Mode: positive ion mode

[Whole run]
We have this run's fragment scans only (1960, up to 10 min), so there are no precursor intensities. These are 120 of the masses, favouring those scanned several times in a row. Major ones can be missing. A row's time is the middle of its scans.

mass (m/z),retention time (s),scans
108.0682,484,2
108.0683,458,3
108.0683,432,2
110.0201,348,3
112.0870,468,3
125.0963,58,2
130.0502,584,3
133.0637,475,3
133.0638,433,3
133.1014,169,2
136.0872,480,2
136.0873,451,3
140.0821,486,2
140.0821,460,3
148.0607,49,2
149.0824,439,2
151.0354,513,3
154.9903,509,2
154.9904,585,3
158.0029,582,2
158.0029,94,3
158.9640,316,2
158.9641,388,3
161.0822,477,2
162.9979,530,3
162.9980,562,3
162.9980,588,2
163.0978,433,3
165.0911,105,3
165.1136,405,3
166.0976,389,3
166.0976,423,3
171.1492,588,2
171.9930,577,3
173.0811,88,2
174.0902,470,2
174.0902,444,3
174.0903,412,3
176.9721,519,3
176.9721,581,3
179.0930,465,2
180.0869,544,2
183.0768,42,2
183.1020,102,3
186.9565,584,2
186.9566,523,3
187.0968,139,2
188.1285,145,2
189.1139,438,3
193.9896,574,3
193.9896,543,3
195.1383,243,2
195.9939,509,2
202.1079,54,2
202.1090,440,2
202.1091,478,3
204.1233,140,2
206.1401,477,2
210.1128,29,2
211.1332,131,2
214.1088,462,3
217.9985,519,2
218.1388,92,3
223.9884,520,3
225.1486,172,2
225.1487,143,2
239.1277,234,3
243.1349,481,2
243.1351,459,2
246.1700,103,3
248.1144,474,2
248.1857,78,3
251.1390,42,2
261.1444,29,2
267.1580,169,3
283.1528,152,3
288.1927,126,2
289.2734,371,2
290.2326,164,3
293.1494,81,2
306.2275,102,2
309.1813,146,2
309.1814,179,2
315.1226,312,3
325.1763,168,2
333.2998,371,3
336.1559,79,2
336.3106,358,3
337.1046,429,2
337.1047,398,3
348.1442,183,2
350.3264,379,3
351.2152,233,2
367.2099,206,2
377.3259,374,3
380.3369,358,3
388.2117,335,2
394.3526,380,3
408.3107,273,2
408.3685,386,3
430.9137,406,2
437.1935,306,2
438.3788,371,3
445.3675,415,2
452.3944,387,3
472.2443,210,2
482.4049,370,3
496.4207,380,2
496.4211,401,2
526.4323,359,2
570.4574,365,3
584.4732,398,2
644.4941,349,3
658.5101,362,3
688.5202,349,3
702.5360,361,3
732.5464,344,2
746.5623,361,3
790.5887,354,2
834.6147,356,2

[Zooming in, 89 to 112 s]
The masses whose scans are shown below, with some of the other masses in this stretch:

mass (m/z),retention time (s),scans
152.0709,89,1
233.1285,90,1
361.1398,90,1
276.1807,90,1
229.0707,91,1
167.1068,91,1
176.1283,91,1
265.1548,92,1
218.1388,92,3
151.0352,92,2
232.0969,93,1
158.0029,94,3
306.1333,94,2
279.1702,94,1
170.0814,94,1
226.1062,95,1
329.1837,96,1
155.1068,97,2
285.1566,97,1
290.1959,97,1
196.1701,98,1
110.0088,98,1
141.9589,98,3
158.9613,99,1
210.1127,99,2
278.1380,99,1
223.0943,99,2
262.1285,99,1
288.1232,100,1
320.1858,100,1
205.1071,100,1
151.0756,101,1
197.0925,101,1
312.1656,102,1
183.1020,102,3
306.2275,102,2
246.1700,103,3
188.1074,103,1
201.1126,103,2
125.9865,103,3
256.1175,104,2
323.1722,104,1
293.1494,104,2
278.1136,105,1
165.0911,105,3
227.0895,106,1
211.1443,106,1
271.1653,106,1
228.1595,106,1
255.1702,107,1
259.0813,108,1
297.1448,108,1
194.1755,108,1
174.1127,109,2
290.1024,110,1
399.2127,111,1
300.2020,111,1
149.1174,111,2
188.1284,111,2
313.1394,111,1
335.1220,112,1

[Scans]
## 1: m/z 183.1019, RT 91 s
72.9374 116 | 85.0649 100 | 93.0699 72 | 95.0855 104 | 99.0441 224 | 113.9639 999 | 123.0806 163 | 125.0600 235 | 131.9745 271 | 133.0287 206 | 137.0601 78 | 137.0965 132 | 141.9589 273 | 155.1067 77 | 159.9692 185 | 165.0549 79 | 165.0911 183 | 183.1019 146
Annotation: C10H15O3+; most likely C10H14O3 as [M+H]+. No structure assigned. Much of the strong signal is not assigned to this ion.

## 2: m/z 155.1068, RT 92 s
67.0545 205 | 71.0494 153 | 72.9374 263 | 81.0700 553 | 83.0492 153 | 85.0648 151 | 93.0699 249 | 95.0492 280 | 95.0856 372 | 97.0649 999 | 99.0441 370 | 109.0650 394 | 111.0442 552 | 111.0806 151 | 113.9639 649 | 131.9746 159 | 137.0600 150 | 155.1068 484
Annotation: C9H15O2+; most likely C9H14O2 as [M+H]+. No structure assigned. (p = 0.87).
Peak formulas, by exact mass: 67.0545 = C5H7+; 71.0494 = C4H7O+; 81.0700 = C6H9+; 83.0492 = C5H7O+; 85.0648 = C5H9O+; 93.0699 = C7H9+; 95.0492 = C6H7O+; 95.0856 = C7H11+; 97.0649 = C6H9O+; 99.0441 = C5H7O2+; 109.0650 = C7H9O+; 111.0442 = C6H7O2+; 111.0806 = C7H11O+; 155.1068 = precursor

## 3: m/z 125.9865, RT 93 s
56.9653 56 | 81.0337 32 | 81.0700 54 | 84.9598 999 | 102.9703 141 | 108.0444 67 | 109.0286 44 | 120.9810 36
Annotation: Probably not a sample metabolite as such: calcium adduct ion, CaC3H4NO2+. (p = 0.65)

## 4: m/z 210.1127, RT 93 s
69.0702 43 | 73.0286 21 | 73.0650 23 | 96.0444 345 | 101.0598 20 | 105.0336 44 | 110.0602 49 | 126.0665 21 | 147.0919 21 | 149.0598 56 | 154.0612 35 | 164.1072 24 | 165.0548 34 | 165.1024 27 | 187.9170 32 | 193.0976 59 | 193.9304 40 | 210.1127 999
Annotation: Best ion formula, uncertain: C11H16NO3+. (p = 0.68).
Ranked candidates for C11H15NO3 [M+H]+: 6-(4-oxo-1-pyridinyl)hexanoic acid, O=C(O)CCCCCn1ccc(=O)cc1 (0.11); 2-(3-hydroxypyridin-1-ium-1-yl)-4-methylpentanoate, CC(C)CC(C(=O)[O-])[n+]1cccc(O)c1 (0.09); none of these (0.80)
Peak formulas, by exact mass: 69.0702 = C5H9+; 73.0286 = C3H5O2+; 73.0650 = C4H9O+; 96.0444 = C5H6NO+; 101.0598 = C5H9O2+; 105.0336 = C7H5O+; 110.0602 = C6H8NO+; 149.0598 = C9H9O2+; 164.1072 = C10H14NO+; 165.0548 = C9H9O3+; 210.1127 = precursor

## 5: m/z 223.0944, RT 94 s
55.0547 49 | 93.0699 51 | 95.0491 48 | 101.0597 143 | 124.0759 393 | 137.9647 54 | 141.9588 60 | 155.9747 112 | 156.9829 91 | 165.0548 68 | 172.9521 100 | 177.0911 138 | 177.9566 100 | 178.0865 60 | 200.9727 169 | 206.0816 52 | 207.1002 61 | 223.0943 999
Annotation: Best ion formula, uncertain: C10H16NaO4+. A better scan would help confirm this.

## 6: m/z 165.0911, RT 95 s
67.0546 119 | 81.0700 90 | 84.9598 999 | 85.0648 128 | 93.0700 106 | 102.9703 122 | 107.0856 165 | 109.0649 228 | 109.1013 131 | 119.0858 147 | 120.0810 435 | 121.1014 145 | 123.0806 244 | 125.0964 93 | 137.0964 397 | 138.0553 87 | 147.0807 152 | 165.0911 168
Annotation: Appears at about the same time as scan 1, and together they fit one molecule, C10H14O3, as [M+H]+ there and [M+H-H2O]+ here. From this scan alone: Precursor loses H2O to 147.0807, CO to 137.0964, C2H2O to 123.0806, CH2O2 to 119.0858. Small ions: 137.0964 C9H13O+, 125.0964 C8H13O+, 123.0806 C8H11O+, 121.1014 C9H13+, 120.0810 C8H10N+, 119.0858 C9H11+, 109.1013 C8H13+, 109.0649 C7H9O+, 107.0856 C8H11+, 93.0700 C7H9+, 85.0648 C5H9O+, 81.0700 C6H9+, 67.0546 C5H7+. Often a marker: 120.0810 (phenylalanine immonium); isomers are possible.

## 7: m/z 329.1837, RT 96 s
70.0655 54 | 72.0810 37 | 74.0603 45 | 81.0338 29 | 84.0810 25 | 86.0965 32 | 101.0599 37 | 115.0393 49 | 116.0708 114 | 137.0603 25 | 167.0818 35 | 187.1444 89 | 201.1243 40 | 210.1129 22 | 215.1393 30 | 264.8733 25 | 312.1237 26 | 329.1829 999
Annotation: Best ion formula, uncertain: C17H26N2NaO3+. (p = 0.68).
Peak formulas, by exact mass: 70.0655 = C4H8N+; 72.0810 = C4H10N+; 74.0603 = C3H8NO+; 81.0338 = C5H5O+; 84.0810 = C5H10N+; 86.0965 = C5H12N+; 101.0599 = C5H9O2+; 115.0393 = C5H7O3+; 116.0708 = C5H10NO2+; 137.0603 = C8H9O2+; 167.0818 = C8H11N2O2+; 187.1444 = C9H19N2O2+; 210.1129 = C11H16NO3+; 215.1393 = C10H19N2O3+; 329.1829 = precursor

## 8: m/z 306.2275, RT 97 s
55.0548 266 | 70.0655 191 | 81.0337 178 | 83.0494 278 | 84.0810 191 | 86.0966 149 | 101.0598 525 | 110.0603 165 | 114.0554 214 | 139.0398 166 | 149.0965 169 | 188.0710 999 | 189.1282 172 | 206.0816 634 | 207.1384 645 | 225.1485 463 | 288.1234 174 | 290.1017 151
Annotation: Best ion formula, uncertain: C15H32NO5+. A better scan would help confirm this. (p = 0.76).
Peak formulas, by exact mass: 55.0548 = C4H7+; 81.0337 = C5H5O+; 83.0494 = C5H7O+; 101.0598 = C5H9O2+; 139.0398 = C7H7O3+; 149.0965 = C10H13O+; 189.1282 = C13H17O+; 207.1384 = C13H19O2+; 225.1485 = C13H21O3+

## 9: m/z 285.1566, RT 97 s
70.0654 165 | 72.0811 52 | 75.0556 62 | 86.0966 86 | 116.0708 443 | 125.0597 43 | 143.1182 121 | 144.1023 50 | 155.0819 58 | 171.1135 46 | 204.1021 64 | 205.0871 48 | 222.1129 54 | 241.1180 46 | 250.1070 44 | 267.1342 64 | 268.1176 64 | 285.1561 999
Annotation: Best ion formula, uncertain: C12H21N4O4+. (p = 0.71). Class: Carboxylic acids and derivatives. A better scan would help confirm this.
Peak formulas, by exact mass: 70.0654 = C4H8N+; 72.0811 = C4H10N+; 75.0556 = C2H7N2O+; 86.0966 = C5H12N+; 116.0708 = C5H10NO2+; 125.0597 = C7H9O2+; 143.1182 = C7H15N2O+; 144.1023 = C7H14NO2+; 155.0819 = C7H11N2O2+; 171.1135 = C8H15N2O2+; 241.1180 = C11H17N2O4+; 285.1561 = precursor

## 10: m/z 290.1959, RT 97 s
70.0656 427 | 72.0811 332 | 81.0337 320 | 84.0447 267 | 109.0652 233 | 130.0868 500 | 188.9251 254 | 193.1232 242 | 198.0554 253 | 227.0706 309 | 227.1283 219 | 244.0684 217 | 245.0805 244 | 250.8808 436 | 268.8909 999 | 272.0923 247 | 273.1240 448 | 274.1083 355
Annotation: Best ion formula, uncertain: C14H28NO5+. A better scan would help confirm this.

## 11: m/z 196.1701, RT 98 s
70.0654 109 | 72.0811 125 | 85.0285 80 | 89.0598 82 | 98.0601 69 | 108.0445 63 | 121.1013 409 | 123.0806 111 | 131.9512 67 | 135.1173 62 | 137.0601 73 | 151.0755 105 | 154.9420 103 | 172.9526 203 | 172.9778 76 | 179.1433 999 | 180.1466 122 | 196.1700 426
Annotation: Best ion formula, uncertain: C12H22NO+. (p = 0.63).
Peak formulas, by exact mass: 121.1013 = C9H13+; 123.0806 = C8H11O+; 135.1173 = C10H15+; 179.1433 = C12H19O+; 196.1700 = precursor

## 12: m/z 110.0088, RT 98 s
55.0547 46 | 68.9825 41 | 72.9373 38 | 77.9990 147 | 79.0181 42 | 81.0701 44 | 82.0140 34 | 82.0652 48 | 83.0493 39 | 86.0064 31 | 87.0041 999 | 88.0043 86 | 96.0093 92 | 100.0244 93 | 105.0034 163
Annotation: Probably not a sample metabolite as such: magnesium adduct ion, MgC3H4NO2+. (p = 0.94)

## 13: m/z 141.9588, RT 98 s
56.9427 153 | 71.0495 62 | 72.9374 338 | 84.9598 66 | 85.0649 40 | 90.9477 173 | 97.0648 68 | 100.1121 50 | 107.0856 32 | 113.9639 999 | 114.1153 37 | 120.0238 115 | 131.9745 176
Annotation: Likely inorganic or metal-containing ion. (p = 0.80)

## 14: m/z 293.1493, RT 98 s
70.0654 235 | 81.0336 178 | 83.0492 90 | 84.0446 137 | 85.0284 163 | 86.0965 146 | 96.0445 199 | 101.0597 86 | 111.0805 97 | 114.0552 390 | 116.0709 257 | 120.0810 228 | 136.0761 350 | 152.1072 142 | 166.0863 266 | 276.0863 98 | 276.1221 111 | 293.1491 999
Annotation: C15H21N2O4+; most likely C15H20N2O4 as [M+H]+. No structure assigned. A better scan would help confirm this. (p = 0.76).
Peak formulas, by exact mass: 70.0654 = C4H8N+; 81.0336 = C5H5O+; 83.0492 = C5H7O+; 84.0446 = C4H6NO+; 85.0284 = C4H5O2+; 86.0965 = C5H12N+; 96.0445 = C5H6NO+; 101.0597 = C5H9O2+; 111.0805 = C7H11O+; 114.0552 = C5H8NO2+; 116.0709 = C5H10NO2+; 120.0810 = C8H10N+; 136.0761 = C8H10NO+; 152.1072 = C9H14NO+; 166.0863 = C9H12NO2+; 293.1491 = precursor

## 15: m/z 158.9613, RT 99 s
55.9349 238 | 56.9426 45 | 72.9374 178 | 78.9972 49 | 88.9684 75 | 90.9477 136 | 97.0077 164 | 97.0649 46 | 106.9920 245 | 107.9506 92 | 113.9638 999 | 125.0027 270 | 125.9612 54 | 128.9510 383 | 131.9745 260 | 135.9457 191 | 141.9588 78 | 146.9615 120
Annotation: Likely salt cluster ion. (p = 0.80)

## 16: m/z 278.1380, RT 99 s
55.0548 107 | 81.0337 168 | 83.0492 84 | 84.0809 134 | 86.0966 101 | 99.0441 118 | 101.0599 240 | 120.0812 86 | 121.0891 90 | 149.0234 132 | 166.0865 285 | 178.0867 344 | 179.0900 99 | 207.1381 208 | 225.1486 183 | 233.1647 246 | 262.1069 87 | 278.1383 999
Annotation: C15H20NO4+; most likely C15H19NO4 as [M+H]+. No structure assigned. A better scan would help confirm this. (p = 0.72).
Peak formulas, by exact mass: 55.0548 = C4H7+; 81.0337 = C5H5O+; 83.0492 = C5H7O+; 84.0809 = C5H10N+; 86.0966 = C5H12N+; 99.0441 = C5H7O2+; 101.0599 = C5H9O2+; 120.0812 = C8H10N+; 121.0891 = C8H11N+•; 149.0234 = C8H5O3+; 166.0865 = C9H12NO2+; 178.0867 = C10H12NO2+; 207.1381 = C13H19O2+; 262.1069 = C14H16NO4+; 278.1383 = precursor

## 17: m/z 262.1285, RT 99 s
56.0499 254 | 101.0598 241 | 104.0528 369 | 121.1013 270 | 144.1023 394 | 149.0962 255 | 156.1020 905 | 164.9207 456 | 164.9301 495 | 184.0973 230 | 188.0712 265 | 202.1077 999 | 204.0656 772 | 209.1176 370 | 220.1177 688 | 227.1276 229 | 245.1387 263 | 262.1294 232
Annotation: Best ion formula, uncertain: C11H20NO6+. (p = 0.82).
Peak formulas, by exact mass: 56.0499 = C3H6N+; 101.0598 = C5H9O2+; 121.1013 = C9H13+; 144.1023 = C7H14NO2+; 149.0962 = C10H13O+; 156.1020 = C8H14NO2+; 184.0973 = C9H14NO3+; 202.1077 = C9H16NO4+; 220.1177 = C9H18NO5+; 262.1294 = precursor

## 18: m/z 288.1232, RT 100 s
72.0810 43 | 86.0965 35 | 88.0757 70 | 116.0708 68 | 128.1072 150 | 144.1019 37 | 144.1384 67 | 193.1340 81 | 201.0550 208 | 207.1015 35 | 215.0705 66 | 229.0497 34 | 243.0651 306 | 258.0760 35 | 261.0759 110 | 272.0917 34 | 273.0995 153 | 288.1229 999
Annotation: The ion is C16H18NO4+. (p = 0.98).
Peak formulas, by exact mass: 72.0810 = C4H10N+; 86.0965 = C5H12N+; 88.0757 = C4H10NO+; 116.0708 = C5H10NO2+; 201.0550 = C12H9O3+; 207.1015 = C12H15O3+; 215.0705 = C13H11O3+; 229.0497 = C13H9O4+; 243.0651 = C14H11O4+; 258.0760 = C14H12NO4+; 272.0917 = C15H14NO4+; 273.0995 = C15H15NO4+•; 288.1229 = precursor

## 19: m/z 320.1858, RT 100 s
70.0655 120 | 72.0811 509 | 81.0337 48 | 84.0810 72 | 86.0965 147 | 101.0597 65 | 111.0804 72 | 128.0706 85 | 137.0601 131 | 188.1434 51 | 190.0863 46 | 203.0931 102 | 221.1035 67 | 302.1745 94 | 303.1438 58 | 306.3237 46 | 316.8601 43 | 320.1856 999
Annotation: C18H26NO4+; most likely C18H25NO4 as [M+H]+. No structure assigned. (p = 0.85).
Ranked candidates for C18H27NO5 [M+H-H2O]+: Propanidid, CCCOC(=O)Cc1ccc(OCC(=O)N(CC)CC)c(OC)c1 (0.17); none of these (0.83)
Peak formulas, by exact mass: 70.0655 = C4H8N+; 72.0811 = C4H10N+; 81.0337 = C5H5O+; 84.0810 = C5H10N+; 86.0965 = C5H12N+; 101.0597 = C5H9O2+; 111.0804 = C7H11O+; 128.0706 = C6H10NO2+; 137.0601 = C8H9O2+; 188.1434 = C13H18N+; 190.0863 = C11H12NO2+; 302.1745 = C18H24NO3+; 320.1856 = precursor

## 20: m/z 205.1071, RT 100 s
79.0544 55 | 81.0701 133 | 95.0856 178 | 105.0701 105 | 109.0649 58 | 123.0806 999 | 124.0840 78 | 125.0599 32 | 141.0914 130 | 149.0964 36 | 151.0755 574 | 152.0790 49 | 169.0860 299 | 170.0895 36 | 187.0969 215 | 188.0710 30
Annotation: C9H17O5+; most likely C9H16O5 as [M+H]+. No structure assigned. (p = 0.97).
Peak formulas, by exact mass: 79.0544 = C6H7+; 81.0701 = C6H9+; 95.0856 = C7H11+; 105.0701 = C8H9+; 109.0649 = C7H9O+; 123.0806 = C8H11O+; 141.0914 = C8H13O2+; 151.0755 = C9H11O2+; 169.0860 = C9H13O3+; 187.0969 = C9H15O4+

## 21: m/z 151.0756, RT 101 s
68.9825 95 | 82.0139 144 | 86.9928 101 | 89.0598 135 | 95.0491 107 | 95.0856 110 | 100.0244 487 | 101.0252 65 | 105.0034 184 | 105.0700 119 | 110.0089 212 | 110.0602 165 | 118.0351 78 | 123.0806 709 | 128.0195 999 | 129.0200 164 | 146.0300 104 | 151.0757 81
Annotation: The ion is C9H11O2+. Much of the strong signal is not assigned to this ion.

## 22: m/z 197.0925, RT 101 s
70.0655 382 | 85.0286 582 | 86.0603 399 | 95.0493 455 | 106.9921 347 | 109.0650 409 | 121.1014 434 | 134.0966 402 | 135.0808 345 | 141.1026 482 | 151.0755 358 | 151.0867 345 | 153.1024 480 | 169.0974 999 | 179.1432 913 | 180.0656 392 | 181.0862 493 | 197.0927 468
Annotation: Precursor loses NH3 to 180.0656, CO to 169.0974, CO2 to 153.1024, CH2O2 to 151.0867. Small ions: 169.0974 C8H13N2O2+, 153.1024 C8H13N2O+, 151.0867 C8H11N2O+, 141.1026 C7H13N2O+, 135.0808 C9H11O+, 134.0966 C9H12N+, 121.1014 C9H13+, 109.0650 C7H9O+, 95.0493 C6H7O+, 86.0603 C4H8NO+, 85.0286 C4H5O2+, 70.0655 C4H8N+. Often a marker: 70.0655 (proline immonium); isomers are possible.

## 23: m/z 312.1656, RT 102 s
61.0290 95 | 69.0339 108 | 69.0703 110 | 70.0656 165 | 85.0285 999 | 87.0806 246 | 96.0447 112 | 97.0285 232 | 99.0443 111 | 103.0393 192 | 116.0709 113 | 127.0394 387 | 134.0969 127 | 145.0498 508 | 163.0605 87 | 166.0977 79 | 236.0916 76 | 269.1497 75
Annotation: C12H26NO8+; most likely C12H22O8 as [M+NH4]+. No structure assigned. (p = 0.96).
Peak formulas, by exact mass: 61.0290 = C2H5O2+; 69.0339 = C4H5O+; 69.0703 = C5H9+; 85.0285 = C4H5O2+; 87.0806 = C5H11O+; 97.0285 = C5H5O2+; 99.0443 = C5H7O2+; 103.0393 = C4H7O3+; 127.0394 = C6H7O3+; 145.0498 = C6H9O4+; 163.0605 = C6H11O5+

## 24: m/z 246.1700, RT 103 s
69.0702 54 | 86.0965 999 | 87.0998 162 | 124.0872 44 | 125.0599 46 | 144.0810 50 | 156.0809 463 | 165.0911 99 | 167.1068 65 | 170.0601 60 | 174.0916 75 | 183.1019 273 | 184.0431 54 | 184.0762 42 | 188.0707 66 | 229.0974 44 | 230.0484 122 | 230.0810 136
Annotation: Best ion formula, uncertain: C12H24NO4+. (p = 0.81). Class: Carboxylic acids and derivatives.
Peak formulas, by exact mass: 69.0702 = C5H9+; 86.0965 = C5H12N+; 125.0599 = C7H9O2+; 144.0810 = C10H10N+; 165.0911 = C10H13O2+; 167.1068 = C10H15O2+; 183.1019 = C10H15O3+

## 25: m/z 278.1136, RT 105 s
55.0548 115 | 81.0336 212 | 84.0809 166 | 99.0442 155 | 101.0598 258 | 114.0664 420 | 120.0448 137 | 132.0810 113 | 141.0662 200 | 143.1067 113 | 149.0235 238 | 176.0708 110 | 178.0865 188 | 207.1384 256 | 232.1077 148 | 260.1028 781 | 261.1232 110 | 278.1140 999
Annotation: The ion is C13H16N3O4+. (p = 0.97).
Peak formulas, by exact mass: 55.0548 = C4H7+; 81.0336 = C5H5O+; 84.0809 = C5H10N+; 99.0442 = C5H7O2+; 101.0598 = C5H9O2+; 114.0664 = C4H8N3O+; 120.0448 = C7H6NO+; 132.0810 = C9H10N+; 141.0662 = C6H9N2O2+; 149.0235 = C8H5O3+; 176.0708 = C10H10NO2+; 178.0865 = C10H12NO2+; 232.1077 = C12H14N3O2+; 260.1028 = C13H14N3O3+; 278.1140 = precursor

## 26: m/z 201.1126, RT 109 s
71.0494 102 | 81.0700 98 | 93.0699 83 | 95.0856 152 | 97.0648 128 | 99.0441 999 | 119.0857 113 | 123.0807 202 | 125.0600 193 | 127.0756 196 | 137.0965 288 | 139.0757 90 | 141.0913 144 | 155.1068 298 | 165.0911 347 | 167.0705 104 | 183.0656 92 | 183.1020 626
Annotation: The ion is C10H17O4+. (p = 1.00).
Peak formulas, by exact mass: 71.0494 = C4H7O+; 81.0700 = C6H9+; 93.0699 = C7H9+; 95.0856 = C7H11+; 97.0648 = C6H9O+; 99.0441 = C5H7O2+; 119.0857 = C9H11+; 123.0807 = C8H11O+; 125.0600 = C7H9O2+; 127.0756 = C7H11O2+; 137.0965 = C9H13O+; 139.0757 = C8H11O2+; 141.0913 = C8H13O2+; 155.1068 = C9H15O2+; 165.0911 = C10H13O2+; 167.0705 = C9H11O3+; 183.1020 = C10H15O3+

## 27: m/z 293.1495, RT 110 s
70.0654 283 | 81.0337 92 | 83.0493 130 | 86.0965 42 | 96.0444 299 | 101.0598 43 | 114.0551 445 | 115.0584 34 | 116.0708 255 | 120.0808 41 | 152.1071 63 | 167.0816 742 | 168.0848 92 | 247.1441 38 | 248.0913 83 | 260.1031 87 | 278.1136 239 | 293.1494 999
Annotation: Best ion formula, uncertain: C15H21N2O4+. (p = 0.81).
Peak formulas, by exact mass: 70.0654 = C4H8N+; 81.0337 = C5H5O+; 83.0493 = C5H7O+; 86.0965 = C5H12N+; 96.0444 = C5H6NO+; 101.0598 = C5H9O2+; 114.0551 = C5H8NO2+; 116.0708 = C5H10NO2+; 120.0808 = C8H10N+; 152.1071 = C9H14NO+; 167.0816 = C8H11N2O2+; 247.1441 = C14H19N2O2+; 248.0913 = C13H14NO4+; 293.1494 = precursor

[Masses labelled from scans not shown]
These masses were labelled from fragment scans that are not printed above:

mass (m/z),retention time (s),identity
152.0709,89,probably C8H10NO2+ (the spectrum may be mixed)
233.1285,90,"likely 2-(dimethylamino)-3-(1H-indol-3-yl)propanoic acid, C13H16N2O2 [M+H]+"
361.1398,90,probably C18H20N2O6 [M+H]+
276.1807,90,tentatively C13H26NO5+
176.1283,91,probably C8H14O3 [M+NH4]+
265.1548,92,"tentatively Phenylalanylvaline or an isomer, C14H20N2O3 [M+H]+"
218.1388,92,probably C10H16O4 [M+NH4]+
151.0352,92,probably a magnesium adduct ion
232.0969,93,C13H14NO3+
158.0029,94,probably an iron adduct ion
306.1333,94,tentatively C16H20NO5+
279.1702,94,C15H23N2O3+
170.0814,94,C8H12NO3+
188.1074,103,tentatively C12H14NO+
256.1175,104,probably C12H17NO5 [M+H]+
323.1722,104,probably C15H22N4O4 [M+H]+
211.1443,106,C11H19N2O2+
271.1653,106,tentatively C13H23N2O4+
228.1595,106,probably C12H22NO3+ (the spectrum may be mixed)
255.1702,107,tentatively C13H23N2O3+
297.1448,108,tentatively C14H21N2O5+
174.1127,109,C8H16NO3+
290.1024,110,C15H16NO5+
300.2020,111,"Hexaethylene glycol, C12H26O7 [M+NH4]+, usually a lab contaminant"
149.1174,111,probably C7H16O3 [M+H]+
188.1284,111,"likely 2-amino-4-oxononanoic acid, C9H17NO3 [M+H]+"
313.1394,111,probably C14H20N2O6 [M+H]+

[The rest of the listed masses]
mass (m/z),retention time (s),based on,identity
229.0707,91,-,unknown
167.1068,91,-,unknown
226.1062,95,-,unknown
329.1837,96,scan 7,tentatively C17H26N2NaO3+
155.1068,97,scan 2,probably C9H14O2 [M+H]+
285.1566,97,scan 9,tentatively C12H21N4O4+
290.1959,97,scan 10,tentatively C14H28NO5+
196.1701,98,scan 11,tentatively C12H22NO+
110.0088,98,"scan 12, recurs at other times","probably a magnesium adduct ion (perhaps background, or a peak's tail)"
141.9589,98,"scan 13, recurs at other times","probably an inorganic or metal-containing ion (perhaps background, or a peak's tail)"
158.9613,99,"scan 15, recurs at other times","probably a salt cluster ion (perhaps background, or a peak's tail)"
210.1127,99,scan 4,tentatively C11H16NO3+
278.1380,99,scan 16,probably C15H19NO4 [M+H]+
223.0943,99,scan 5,tentatively C10H16NaO4+
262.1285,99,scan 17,tentatively C11H20NO6+
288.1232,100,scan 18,C16H18NO4+
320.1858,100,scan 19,probably C18H25NO4 [M+H]+
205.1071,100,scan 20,probably C9H16O5 [M+H]+
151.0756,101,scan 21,probably C9H11O2+ (the spectrum may be mixed)
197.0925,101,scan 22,unknown
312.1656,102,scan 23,probably C12H22O8 [M+NH4]+
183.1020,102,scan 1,probably C10H14O3 [M+H]+ (the spectrum may be mixed)
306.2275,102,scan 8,tentatively C15H32NO5+
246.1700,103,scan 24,tentatively C12H24NO4+
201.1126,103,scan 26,C10H17O4+
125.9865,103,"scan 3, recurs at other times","probably a calcium adduct ion (perhaps background, or a peak's tail)"
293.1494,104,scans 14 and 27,probably C15H20N2O4 [M+H]+
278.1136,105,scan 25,C13H16N3O4+
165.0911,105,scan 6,unknown
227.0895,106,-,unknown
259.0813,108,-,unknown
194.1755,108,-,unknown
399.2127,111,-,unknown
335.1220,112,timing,probably [M+Na]+ of the molecule that gives 313.1394 (C14H20N2O6)

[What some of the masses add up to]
- At 111 s, 2 masses probably come from one molecule, C14H20N2O6: 313.1394 [M+H]+ and 335.1220 [M+Na]+.